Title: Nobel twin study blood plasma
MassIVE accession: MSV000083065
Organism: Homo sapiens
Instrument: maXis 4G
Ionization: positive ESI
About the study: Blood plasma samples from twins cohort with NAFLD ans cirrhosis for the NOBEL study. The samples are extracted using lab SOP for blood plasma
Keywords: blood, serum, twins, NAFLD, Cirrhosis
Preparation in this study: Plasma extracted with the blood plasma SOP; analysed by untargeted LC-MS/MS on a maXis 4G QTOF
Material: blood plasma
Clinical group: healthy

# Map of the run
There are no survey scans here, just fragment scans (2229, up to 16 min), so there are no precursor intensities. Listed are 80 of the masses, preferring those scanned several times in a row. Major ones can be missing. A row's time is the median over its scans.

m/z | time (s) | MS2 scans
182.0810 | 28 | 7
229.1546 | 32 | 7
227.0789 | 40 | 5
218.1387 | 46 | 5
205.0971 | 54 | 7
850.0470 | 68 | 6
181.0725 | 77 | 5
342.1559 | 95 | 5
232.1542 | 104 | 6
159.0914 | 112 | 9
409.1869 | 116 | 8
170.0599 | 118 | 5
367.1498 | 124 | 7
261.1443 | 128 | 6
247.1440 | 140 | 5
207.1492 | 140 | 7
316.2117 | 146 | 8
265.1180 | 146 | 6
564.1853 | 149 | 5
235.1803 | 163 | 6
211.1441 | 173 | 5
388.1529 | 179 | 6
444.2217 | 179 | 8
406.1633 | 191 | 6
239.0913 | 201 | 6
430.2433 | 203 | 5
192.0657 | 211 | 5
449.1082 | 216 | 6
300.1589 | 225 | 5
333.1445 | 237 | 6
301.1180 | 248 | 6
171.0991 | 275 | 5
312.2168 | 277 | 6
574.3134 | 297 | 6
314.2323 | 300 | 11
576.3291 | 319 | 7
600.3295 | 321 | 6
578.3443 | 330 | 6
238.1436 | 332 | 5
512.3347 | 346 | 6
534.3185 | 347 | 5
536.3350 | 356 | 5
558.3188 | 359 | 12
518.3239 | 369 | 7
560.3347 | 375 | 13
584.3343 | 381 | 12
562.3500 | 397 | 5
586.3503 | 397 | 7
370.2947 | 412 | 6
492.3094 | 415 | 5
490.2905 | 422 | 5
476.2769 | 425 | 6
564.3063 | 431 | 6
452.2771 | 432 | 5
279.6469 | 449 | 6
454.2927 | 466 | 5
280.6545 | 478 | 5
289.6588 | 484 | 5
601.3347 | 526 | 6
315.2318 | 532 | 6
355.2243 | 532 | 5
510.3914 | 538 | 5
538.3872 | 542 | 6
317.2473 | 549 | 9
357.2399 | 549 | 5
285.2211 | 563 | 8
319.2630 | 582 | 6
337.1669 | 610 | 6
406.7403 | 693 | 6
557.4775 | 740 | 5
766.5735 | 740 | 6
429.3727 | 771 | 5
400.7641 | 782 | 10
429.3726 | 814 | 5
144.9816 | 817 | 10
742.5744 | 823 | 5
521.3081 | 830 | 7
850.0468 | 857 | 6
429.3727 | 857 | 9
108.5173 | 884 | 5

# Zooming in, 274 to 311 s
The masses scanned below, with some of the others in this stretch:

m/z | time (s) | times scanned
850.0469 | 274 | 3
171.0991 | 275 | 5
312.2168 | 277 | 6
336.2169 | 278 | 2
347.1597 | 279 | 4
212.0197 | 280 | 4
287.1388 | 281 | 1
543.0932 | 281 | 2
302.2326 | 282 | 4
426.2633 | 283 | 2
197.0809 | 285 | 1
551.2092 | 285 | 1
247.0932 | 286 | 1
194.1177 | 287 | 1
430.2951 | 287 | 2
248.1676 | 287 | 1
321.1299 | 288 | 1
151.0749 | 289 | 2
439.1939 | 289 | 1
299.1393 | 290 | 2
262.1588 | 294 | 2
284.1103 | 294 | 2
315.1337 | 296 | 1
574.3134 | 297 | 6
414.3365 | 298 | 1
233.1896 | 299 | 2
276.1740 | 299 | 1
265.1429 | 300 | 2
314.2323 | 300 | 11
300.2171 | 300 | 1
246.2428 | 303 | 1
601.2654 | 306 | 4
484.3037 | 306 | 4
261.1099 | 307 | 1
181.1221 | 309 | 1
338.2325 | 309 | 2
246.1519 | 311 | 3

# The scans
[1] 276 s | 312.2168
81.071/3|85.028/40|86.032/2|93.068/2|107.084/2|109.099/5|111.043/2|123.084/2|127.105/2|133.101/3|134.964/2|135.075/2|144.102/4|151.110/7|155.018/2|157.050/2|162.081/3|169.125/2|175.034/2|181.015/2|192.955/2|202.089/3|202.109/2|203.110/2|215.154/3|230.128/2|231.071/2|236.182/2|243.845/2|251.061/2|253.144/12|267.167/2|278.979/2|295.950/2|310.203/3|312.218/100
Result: Lipid: CAR 10:2 (C17H29NO4, [M+H]+).
Annotated peaks: 85.028 = C4H5O2+; 111.043 = C6H7O2+; 133.101 = C10H13+; 144.102 = C7H14NO2+; 312.218 = C17H30NO4+ (precursor)

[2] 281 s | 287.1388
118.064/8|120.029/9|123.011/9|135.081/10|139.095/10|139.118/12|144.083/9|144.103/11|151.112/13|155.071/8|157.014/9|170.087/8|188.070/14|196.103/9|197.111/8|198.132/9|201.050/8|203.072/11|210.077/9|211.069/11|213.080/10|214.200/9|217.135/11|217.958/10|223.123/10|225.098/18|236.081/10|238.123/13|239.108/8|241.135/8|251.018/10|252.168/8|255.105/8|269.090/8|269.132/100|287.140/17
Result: C16H19N2O3+; most likely C16H18N2O3 as [M+H]+. No structure assigned.

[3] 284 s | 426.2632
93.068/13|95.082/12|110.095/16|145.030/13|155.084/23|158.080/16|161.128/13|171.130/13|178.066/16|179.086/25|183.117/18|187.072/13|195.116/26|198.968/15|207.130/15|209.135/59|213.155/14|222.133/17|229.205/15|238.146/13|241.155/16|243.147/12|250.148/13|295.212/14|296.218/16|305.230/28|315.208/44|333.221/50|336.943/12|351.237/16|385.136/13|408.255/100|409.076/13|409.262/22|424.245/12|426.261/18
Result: The ion is C26H36NO4+.

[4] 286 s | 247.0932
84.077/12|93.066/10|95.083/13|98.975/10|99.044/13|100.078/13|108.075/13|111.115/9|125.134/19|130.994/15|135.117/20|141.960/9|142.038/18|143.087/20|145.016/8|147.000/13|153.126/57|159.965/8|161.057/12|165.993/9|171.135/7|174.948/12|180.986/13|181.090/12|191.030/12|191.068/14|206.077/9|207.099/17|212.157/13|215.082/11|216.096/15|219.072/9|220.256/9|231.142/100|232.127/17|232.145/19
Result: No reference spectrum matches. Formula: undetermined. Precursor loses C4H8 to 191.030. Low-mass fragments fit 135.117 C10H15+, 99.044 C5H7O2+.

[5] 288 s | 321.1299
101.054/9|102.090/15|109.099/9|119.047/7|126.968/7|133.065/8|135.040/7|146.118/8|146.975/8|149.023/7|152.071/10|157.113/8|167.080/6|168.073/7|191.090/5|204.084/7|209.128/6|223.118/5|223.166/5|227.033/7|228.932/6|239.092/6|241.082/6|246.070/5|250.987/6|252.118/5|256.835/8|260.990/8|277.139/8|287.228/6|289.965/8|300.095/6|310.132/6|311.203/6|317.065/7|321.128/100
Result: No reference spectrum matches. Formula: undetermined. Precursor loses CO2 to 277.139. Low-mass fragments fit 146.118 C7H16NO2+.

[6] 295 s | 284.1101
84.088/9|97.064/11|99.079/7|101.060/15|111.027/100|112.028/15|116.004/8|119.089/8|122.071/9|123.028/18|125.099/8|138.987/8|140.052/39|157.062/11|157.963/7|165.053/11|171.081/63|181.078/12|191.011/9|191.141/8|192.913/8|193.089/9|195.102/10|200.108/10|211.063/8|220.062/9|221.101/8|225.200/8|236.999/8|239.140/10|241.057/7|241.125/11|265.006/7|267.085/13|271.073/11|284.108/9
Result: Tentative composition C17H18NOS+.

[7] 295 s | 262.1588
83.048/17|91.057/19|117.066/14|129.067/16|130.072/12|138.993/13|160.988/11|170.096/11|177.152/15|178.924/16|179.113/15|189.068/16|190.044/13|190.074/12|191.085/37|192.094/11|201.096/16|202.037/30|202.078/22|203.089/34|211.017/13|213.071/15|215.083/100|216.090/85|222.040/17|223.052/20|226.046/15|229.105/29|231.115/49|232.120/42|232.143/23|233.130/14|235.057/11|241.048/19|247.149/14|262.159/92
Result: Tentative composition C19H20N+. Some main peaks are unassigned, so the spectrum may be mixed.

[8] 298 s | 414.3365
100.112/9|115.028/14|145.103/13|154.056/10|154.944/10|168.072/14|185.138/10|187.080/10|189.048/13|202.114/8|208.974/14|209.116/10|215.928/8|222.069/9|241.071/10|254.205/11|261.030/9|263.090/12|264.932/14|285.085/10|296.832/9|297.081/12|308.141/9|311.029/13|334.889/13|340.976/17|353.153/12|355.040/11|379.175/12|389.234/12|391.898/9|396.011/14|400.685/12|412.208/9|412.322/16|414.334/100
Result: Tentative composition C27H44NO2+. Some main peaks are unassigned, so the spectrum may be mixed.

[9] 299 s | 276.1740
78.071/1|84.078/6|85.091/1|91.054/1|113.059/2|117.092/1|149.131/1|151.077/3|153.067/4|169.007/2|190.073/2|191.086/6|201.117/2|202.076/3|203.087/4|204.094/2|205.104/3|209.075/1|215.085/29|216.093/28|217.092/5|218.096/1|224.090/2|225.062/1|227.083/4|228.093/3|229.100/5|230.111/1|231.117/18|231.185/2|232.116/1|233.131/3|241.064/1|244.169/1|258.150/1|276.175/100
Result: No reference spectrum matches. Ranked ion formulas (unconfirmed): C20H22N+ 0.32. Precursor loses C2H7N to 231.117. Low-mass fragments fit 113.059 C6H9O2+.

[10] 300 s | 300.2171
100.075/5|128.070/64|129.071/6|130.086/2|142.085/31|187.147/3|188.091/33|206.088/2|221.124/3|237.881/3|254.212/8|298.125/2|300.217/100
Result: C16H30NO4+; most likely C16H29NO4 as [M+H]+. No structure assigned. A better scan would help confirm this. Confidence 0.74.
Annotated peaks: 100.075 = C5H10NO+; 128.070 = C6H10NO2+; 187.147 = C14H19+; 188.091 = C8H14NO4+; 254.212 = C15H28NO2+ loss of CH2O2; 300.217 = C16H30NO4+ (precursor)

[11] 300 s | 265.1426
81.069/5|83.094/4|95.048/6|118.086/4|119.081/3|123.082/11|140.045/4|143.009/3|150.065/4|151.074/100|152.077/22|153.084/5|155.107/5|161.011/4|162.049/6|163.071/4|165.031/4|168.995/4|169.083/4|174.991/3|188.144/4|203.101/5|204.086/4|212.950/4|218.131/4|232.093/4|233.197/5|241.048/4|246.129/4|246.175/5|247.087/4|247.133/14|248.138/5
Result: C15H21O4+; most likely C15H20O4 as [M+H]+. No structure assigned. A better scan would help confirm this. Confidence 0.83.
Annotated peaks: 81.069 = C6H9+; 95.048 = C6H7O+; 151.074 = C9H11O2+; 155.107 = C9H15O2+; 247.133 = C15H19O3+ loss of H2O
Structure candidates for C15H20O4 [M+H]+, most likely first: 0.40 Gamma-CEHC, Cc1c(O)cc2c(c1C)OC(C)(CCC(=O)O)CC2; 0.22 Cc1cc(O)c(C)c2c1OC(C)(CCC(=O)O)CC2; 0.38 other

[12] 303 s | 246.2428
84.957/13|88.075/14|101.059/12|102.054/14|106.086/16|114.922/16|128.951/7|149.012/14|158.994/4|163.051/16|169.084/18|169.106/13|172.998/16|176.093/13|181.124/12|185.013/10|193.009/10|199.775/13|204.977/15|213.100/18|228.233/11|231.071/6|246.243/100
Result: Tentative composition C14H32NO2+. Some main peaks are unassigned, so the spectrum may be mixed.

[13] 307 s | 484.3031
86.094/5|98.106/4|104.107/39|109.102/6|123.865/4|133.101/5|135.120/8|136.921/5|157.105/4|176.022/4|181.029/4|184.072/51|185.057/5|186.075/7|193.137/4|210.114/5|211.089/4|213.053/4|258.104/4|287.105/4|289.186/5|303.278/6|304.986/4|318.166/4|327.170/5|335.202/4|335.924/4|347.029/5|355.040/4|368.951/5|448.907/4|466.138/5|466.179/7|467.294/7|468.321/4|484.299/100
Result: The ion is C22H47NO8P+. Confidence 0.94. Class: Glycerophospholipids.
Annotated peaks: 104.107 = C5H14NO+; 133.101 = C10H13+; 185.057 = C5H14O5P+; 213.053 = C6H14O6P+; 484.299 = C22H47NO8P+ (precursor)

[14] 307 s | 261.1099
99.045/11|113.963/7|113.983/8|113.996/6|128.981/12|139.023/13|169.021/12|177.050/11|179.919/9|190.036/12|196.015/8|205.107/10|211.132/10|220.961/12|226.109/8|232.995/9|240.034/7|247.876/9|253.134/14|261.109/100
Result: Tentative composition C13H18NaO4+. A better scan would help confirm this.

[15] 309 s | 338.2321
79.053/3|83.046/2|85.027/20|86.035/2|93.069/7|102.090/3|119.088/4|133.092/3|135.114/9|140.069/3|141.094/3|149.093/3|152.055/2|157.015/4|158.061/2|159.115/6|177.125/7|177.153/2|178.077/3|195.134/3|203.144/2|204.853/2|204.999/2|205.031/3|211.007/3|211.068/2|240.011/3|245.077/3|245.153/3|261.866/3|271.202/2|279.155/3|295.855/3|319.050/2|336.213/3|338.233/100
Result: Tentative composition C19H32NO4+.

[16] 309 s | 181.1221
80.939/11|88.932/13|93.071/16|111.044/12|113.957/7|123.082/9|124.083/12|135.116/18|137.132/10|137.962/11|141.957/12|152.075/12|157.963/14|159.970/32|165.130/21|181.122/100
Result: The ion is C11H17O2+. A better scan would help confirm this.

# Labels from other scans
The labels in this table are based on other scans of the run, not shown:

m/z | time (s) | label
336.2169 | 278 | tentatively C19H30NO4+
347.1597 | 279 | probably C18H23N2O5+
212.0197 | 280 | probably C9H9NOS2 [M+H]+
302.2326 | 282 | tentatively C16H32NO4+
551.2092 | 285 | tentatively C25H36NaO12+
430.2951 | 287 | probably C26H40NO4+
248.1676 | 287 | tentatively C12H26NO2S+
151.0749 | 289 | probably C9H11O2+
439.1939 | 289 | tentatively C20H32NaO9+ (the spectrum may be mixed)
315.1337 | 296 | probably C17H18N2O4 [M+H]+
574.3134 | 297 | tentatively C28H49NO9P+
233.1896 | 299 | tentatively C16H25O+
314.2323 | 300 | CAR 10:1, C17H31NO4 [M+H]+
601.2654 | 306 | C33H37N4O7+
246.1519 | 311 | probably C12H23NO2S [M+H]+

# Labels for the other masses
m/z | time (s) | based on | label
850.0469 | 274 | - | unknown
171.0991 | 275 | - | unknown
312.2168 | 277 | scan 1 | CAR 10:2, C17H29NO4 [M+H]+
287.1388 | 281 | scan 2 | probably C16H18N2O3 [M+H]+
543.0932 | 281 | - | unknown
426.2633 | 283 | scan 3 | probably C26H36NO4+
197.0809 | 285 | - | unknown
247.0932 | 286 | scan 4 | unknown
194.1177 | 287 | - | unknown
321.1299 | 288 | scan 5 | unknown
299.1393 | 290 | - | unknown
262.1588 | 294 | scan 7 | tentatively C19H20N+ (the spectrum may be mixed)
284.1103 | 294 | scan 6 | tentatively C17H18NOS+
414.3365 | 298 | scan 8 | tentatively C27H44NO2+ (the spectrum may be mixed)
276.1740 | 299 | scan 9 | unknown
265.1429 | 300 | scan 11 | probably C15H20O4 [M+H]+
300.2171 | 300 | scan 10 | probably C16H29NO4 [M+H]+
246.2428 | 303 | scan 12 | tentatively C14H32NO2+ (the spectrum may be mixed)
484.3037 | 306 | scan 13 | C22H47NO8P+
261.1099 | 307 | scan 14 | tentatively C13H18NaO4+
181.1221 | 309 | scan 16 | probably C11H17O2+
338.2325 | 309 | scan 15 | tentatively C19H32NO4+